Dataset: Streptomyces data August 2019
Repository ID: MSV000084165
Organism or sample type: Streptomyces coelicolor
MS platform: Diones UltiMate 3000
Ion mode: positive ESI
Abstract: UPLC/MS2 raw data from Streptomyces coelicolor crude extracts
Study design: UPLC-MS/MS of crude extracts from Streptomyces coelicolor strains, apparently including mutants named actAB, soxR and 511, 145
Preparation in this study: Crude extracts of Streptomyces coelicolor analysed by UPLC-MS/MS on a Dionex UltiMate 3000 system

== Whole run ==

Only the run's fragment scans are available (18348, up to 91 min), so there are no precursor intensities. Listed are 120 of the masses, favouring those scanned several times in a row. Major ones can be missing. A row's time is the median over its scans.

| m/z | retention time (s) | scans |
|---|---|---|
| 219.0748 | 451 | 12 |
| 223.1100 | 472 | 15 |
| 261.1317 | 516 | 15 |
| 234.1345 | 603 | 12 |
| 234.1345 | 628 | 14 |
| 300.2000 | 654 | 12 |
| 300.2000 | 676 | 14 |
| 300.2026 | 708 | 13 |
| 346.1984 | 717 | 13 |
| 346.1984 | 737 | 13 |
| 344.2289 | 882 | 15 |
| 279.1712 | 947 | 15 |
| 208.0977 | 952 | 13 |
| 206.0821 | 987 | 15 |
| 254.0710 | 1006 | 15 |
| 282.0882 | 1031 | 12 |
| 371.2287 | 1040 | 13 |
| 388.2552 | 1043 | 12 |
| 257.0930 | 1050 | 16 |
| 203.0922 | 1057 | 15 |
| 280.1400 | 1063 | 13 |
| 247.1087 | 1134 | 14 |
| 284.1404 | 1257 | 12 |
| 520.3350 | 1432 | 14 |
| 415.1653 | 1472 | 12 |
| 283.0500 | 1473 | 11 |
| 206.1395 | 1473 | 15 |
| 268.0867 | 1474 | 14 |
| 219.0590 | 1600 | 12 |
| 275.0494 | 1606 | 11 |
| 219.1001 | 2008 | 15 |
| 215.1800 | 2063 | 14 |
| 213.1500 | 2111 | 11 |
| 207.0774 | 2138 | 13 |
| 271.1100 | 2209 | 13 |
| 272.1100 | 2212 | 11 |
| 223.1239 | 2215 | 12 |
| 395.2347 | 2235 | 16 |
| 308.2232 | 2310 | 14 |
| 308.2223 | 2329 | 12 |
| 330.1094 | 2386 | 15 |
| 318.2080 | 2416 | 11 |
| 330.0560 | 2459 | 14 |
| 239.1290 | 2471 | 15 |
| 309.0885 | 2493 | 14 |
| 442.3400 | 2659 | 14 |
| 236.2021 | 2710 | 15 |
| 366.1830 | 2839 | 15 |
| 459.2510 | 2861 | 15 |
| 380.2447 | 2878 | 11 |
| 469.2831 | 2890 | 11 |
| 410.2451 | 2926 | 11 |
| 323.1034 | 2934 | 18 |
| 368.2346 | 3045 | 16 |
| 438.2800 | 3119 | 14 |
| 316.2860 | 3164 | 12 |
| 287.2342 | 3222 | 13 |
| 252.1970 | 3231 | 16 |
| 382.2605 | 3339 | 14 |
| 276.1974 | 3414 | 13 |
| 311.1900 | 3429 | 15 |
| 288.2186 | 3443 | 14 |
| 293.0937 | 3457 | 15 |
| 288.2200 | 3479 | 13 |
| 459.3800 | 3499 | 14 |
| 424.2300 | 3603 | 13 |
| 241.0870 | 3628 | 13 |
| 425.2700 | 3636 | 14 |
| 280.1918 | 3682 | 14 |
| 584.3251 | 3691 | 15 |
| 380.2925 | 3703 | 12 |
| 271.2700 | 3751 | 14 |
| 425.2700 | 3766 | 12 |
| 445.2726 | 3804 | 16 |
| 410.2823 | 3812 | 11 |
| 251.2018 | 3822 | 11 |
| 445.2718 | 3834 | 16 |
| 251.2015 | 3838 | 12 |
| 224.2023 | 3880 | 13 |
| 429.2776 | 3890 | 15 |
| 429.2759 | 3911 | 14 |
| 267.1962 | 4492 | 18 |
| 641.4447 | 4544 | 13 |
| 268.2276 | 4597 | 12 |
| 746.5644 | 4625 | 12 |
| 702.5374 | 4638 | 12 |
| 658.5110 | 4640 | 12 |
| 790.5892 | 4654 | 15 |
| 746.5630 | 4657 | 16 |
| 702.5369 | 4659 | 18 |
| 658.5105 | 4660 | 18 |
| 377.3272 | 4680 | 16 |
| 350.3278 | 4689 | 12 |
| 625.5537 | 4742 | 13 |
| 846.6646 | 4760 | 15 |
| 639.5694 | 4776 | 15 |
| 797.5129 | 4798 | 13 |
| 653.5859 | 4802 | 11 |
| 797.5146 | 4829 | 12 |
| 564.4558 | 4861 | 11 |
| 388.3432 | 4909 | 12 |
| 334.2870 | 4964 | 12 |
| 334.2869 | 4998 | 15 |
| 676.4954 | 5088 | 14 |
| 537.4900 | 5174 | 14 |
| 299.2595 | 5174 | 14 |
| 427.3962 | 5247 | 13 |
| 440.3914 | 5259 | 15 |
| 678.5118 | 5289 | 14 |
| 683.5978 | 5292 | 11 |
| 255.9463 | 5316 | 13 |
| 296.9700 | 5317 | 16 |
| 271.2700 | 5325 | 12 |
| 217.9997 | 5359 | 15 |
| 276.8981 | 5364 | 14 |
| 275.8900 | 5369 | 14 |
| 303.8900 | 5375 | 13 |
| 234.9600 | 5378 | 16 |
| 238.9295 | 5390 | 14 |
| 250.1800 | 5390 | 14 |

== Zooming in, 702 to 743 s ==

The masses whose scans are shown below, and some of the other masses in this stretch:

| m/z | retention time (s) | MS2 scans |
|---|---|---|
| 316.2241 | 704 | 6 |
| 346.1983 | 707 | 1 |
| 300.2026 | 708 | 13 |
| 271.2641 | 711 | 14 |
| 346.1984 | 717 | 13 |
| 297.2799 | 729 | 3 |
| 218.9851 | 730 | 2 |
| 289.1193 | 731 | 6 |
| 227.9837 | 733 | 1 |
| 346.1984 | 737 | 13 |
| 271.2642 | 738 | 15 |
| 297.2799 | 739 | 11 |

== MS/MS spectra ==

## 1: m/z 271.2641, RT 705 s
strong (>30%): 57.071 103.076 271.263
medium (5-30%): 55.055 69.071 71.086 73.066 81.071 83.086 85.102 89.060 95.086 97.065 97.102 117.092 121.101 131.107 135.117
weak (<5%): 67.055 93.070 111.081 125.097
Assigned ions: 103.076 C5H11O2+, 71.086 C5H11+, 69.071 C5H9+, 57.071 C4H9+. Likely formula C17H34O2 ([M+H]+, ion C17H35O2+). Class: Fatty Acyls.
Ranked candidates for C17H34O2 [M+H]+: Methyl hexadecanoate, CCCCCCCCCCCCCCCC(=O)OC: 0.38 | none of these: 0.62

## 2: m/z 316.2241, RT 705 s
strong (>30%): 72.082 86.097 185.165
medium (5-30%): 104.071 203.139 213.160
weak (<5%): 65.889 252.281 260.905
Assigned product ions: 185.165 C10H21N2O+, 86.097 C5H12N+. Likely formula C15H29N3O4 ([M+H]+, ion C15H30N3O4+). Class: Polypeptides.

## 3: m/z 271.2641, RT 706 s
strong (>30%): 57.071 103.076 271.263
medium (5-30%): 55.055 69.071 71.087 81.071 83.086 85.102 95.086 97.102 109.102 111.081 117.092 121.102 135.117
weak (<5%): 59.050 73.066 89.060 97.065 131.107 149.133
Assigned product ions: 103.076 C5H11O2+, 57.071 C4H9+. Likely formula C17H34O2 ([M+H]+, ion C17H35O2+). Class: Fatty Acyls.
Ranked candidates for C17H34O2 [M+H]+: Methyl hexadecanoate, CCCCCCCCCCCCCCCC(=O)OC: 0.38 | none of these: 0.62

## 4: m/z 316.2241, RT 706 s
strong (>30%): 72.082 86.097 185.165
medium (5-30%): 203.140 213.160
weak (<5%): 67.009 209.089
Assigned product ions: 213.160 C11H21N2O2+, 203.140 C9H19N2O3+, 185.165 C10H21N2O+, 86.097 C5H12N+, 72.082 C4H10N+. Likely formula C15H29N3O4 ([M+H]+, ion C15H30N3O4+).

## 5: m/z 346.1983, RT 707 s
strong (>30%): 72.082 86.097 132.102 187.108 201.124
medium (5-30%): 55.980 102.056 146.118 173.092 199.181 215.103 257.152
Likely formula C15H27N3O6 ([M+H]+, ion C15H28N3O6+).

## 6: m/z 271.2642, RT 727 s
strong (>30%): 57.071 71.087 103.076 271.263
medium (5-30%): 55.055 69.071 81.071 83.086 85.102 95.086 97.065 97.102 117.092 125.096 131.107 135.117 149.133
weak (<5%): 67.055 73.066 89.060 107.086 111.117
By mass alone: 117.092 C6H13O2+, 103.076 C5H11O2+, 83.086 C6H11+, 71.087 C5H11+, 69.071 C5H9+.

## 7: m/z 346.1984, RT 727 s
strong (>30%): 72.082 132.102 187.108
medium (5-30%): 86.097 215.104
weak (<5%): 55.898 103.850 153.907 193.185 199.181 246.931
Fragments: 187.108 C8H15N2O3+, 132.102 C6H14NO2+, 72.082 C4H10N+. [M+H]+ of C15H27N3O6; a weak lead is Asp-Val-Leu, CC(C)CC(NC(=O)C(NC(=O)C(N)CC(=O)O)C(C)C)C(=O)O or something close to it. Class: Polypeptides.
Ranked candidates for C15H27N3O6 [M+H]+: Asp-Val-Leu, CC(C)CC(NC(=O)C(NC(=O)C(N)CC(=O)O)C(C)C)C(=O)O: 0.29 | Asp-Val-Ile, CCC(C)C(NC(=O)C(NC(=O)C(N)CC(=O)O)C(C)C)C(=O)O: 0.12 | none of these: 0.59

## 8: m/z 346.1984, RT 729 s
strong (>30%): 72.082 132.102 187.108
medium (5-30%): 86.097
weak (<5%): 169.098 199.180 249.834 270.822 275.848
Ion formula C15H28N3O6+; adduct and structure open. This scan alone may not settle the call.

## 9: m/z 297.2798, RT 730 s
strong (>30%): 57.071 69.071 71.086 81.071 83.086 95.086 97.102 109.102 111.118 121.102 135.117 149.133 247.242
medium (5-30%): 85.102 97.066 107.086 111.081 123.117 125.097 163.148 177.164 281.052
Fragment formulas: 97.102 C7H13+, 95.086 C7H11+, 83.086 C6H11+. Ion formula C19H37O2+; adduct and structure open.

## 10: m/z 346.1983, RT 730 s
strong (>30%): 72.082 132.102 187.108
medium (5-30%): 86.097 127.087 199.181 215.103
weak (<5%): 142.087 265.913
Fragment formulas: 187.108 C8H15N2O3+, 132.102 C6H14NO2+, 72.082 C4H10N+. [M+H]+ of C15H27N3O6; a weak lead is Asp-Val-Leu, CC(C)CC(NC(=O)C(NC(=O)C(N)CC(=O)O)C(C)C)C(=O)O or something close to it. Class: Polypeptides.
Ranked candidates for C15H27N3O6 [M+H]+: Asp-Val-Leu, CC(C)CC(NC(=O)C(NC(=O)C(N)CC(=O)O)C(C)C)C(=O)O: 0.29 | Asp-Val-Ile, CCC(C)C(NC(=O)C(NC(=O)C(N)CC(=O)O)C(C)C)C(=O)O: 0.12 | none of these: 0.59

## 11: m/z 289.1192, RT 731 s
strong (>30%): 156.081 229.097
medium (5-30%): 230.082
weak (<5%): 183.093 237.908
Likely formula C15H16N2O4 ([M+H]+, ion C15H17N2O4+).

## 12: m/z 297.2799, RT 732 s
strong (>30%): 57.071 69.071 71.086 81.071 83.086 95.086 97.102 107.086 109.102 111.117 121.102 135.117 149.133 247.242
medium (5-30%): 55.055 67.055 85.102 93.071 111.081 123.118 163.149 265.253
Precursor loses CH4O to 265.253. Fragments: 135.117 C10H15+, 121.102 C9H13+, 97.102 C7H13+, 95.086 C7H11+, 83.086 C6H11+, 69.071 C5H9+. Ion formula C19H37O2+; adduct and structure open. Class: Fatty Acyls.

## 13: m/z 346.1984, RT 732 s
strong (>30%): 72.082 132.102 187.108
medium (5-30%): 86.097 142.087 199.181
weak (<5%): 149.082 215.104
Peaks explained: 187.108 C8H15N2O3+, 132.102 C6H14NO2+, 86.097 C5H12N+, 72.082 C4H10N+. [M+H]+ of C15H27N3O6; a weak lead is Asp-Val-Leu, CC(C)CC(NC(=O)C(NC(=O)C(N)CC(=O)O)C(C)C)C(=O)O or something close to it. Class: Polypeptides.
Ranked candidates for C15H27N3O6 [M+H]+: Asp-Val-Leu, CC(C)CC(NC(=O)C(NC(=O)C(N)CC(=O)O)C(C)C)C(=O)O: 0.29 | Asp-Val-Ile, CCC(C)C(NC(=O)C(NC(=O)C(N)CC(=O)O)C(C)C)C(=O)O: 0.12 | none of these: 0.59

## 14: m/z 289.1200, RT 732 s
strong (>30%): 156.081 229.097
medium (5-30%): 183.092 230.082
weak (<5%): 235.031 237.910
Fragment formulas: 230.082 C13H12NO3+, 156.081 C11H10N+. Likely formula C15H16N2O4 ([M+H]+, ion C15H17N2O4+).

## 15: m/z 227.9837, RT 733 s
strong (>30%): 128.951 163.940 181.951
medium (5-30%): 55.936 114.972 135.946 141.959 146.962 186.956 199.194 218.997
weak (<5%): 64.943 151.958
Likely inorganic or metal-containing ion.

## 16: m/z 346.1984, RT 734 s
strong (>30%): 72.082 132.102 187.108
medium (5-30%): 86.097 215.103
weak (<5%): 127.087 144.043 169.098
Assigned ions: 215.103 C9H15N2O4+, 187.108 C8H15N2O3+, 132.102 C6H14NO2+, 72.082 C4H10N+. [M+H]+ of C15H27N3O6; a weak lead is Asp-Val-Leu, CC(C)CC(NC(=O)C(NC(=O)C(N)CC(=O)O)C(C)C)C(=O)O or something close to it.
Ranked candidates for C15H27N3O6 [M+H]+: Asp-Val-Leu, CC(C)CC(NC(=O)C(NC(=O)C(N)CC(=O)O)C(C)C)C(=O)O: 0.29 | Asp-Val-Ile, CCC(C)C(NC(=O)C(NC(=O)C(N)CC(=O)O)C(C)C)C(=O)O: 0.12 | none of these: 0.59

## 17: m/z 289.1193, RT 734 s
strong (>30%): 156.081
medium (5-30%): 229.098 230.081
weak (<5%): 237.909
Precursor loses C2H4O2 to 229.098. Fragments: 229.098 C13H13N2O2+, 156.081 C11H10N+. Likely formula C15H16N2O4 ([M+H]+, ion C15H17N2O4+).

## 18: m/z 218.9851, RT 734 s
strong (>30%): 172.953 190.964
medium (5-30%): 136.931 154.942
Likely inorganic or metal-containing ion.

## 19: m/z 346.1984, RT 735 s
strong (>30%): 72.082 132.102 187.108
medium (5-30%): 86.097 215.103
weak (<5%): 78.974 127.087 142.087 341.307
Fragment formulas: 215.103 C9H15N2O4+, 132.102 C6H14NO2+, 86.097 C5H12N+, 72.082 C4H10N+. Ion formula C15H28N3O6+; adduct and structure open.

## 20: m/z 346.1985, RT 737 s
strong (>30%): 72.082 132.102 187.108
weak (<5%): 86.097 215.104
Peaks explained: 132.102 C6H14NO2+, 86.097 C5H12N+, 72.082 C4H10N+. Likely formula C15H27N3O6 ([M+H]+, ion C15H28N3O6+).

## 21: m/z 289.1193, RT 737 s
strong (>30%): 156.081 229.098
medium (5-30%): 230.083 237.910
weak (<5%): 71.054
Precursor loses C2H4O2 to 229.098. Fragments: 230.083 C13H12NO3+, 229.098 C13H13N2O2+, 156.081 C11H10N+. Likely formula C15H16N2O4 ([M+H]+, ion C15H17N2O4+).

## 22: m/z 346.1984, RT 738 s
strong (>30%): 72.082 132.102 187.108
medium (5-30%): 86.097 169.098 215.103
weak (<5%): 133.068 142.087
Fragments: 215.103 C9H15N2O4+, 187.108 C8H15N2O3+, 169.098 C8H13N2O2+, 132.102 C6H14NO2+, 86.097 C5H12N+, 72.082 C4H10N+. [M+H]+ of C15H27N3O6; a weak lead is Asp-Val-Leu, CC(C)CC(NC(=O)C(NC(=O)C(N)CC(=O)O)C(C)C)C(=O)O or something close to it. Class: Polypeptides.
Ranked candidates for C15H27N3O6 [M+H]+: Asp-Val-Leu, CC(C)CC(NC(=O)C(NC(=O)C(N)CC(=O)O)C(C)C)C(=O)O: 0.29 | Asp-Val-Ile, CCC(C)C(NC(=O)C(NC(=O)C(N)CC(=O)O)C(C)C)C(=O)O: 0.12 | none of these: 0.59

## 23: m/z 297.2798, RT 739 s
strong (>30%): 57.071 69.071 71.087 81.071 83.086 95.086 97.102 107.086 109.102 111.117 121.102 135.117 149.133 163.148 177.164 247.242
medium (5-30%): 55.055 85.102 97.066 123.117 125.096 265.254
Precursor loses CH4O to 265.254. Assigned ions: 135.117 C10H15+, 69.071 C5H9+. Tentatively the lipid FA 18:1 methyl ester (C19H36O2, [M+H]+).

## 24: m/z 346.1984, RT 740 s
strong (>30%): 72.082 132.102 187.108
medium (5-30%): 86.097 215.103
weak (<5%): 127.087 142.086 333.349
Fragments: 215.103 C9H15N2O4+, 187.108 C8H15N2O3+, 132.102 C6H14NO2+, 127.087 C6H11N2O+, 86.097 C5H12N+, 72.082 C4H10N+. [M+H]+ of C15H27N3O6; a weak lead is Asp-Val-Leu, CC(C)CC(NC(=O)C(NC(=O)C(N)CC(=O)O)C(C)C)C(=O)O or something close to it.
Ranked candidates for C15H27N3O6 [M+H]+: Asp-Val-Leu, CC(C)CC(NC(=O)C(NC(=O)C(N)CC(=O)O)C(C)C)C(=O)O: 0.29 | Asp-Val-Ile, CCC(C)C(NC(=O)C(NC(=O)C(N)CC(=O)O)C(C)C)C(=O)O: 0.12 | none of these: 0.59

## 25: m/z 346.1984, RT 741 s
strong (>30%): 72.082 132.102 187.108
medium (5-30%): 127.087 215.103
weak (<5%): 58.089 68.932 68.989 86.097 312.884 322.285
Peaks explained: 215.103 C9H15N2O4+, 187.108 C8H15N2O3+, 132.102 C6H14NO2+, 127.087 C6H11N2O+, 86.097 C5H12N+, 72.082 C4H10N+. [M+H]+ of C15H27N3O6; a weak lead is Asp-Val-Leu, CC(C)CC(NC(=O)C(NC(=O)C(N)CC(=O)O)C(C)C)C(=O)O or something close to it. Class: Polypeptides.
Ranked candidates for C15H27N3O6 [M+H]+: Asp-Val-Leu, CC(C)CC(NC(=O)C(NC(=O)C(N)CC(=O)O)C(C)C)C(=O)O: 0.29 | Asp-Val-Ile, CCC(C)C(NC(=O)C(NC(=O)C(N)CC(=O)O)C(C)C)C(=O)O: 0.12 | none of these: 0.59

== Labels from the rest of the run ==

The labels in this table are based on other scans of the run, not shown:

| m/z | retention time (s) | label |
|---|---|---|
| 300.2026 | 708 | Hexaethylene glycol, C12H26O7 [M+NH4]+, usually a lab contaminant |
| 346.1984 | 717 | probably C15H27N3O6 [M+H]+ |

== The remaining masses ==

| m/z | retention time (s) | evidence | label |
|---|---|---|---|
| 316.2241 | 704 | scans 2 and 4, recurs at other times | probably C15H29N3O4 [M+H]+ (perhaps background, or a peak's tail) |
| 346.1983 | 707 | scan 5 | probably C15H27N3O6 [M+H]+ |
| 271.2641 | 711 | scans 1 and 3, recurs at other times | probably C17H34O2 [M+H]+ (perhaps background, or a peak's tail) |
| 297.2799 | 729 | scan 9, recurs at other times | C19H37O2+ (perhaps background, or a peak's tail) |
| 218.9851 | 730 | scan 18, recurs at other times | probably an inorganic or metal-containing ion (perhaps background, or a peak's tail) |
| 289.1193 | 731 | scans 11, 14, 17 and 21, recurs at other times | probably C15H16N2O4 [M+H]+ (perhaps background, or a peak's tail) |
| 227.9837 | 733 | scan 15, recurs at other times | probably an inorganic or metal-containing ion (perhaps background, or a peak's tail) |
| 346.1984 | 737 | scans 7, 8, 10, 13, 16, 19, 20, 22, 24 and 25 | tentatively Asp-Val-Leu or an isomer, C15H27N3O6 [M+H]+ |
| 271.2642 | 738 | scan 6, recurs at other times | unassigned (perhaps background, or a peak's tail) |
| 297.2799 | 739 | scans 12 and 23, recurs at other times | tentatively FA 18:1 methyl ester, C19H36O2 [M+H]+ (perhaps background, or a peak's tail) |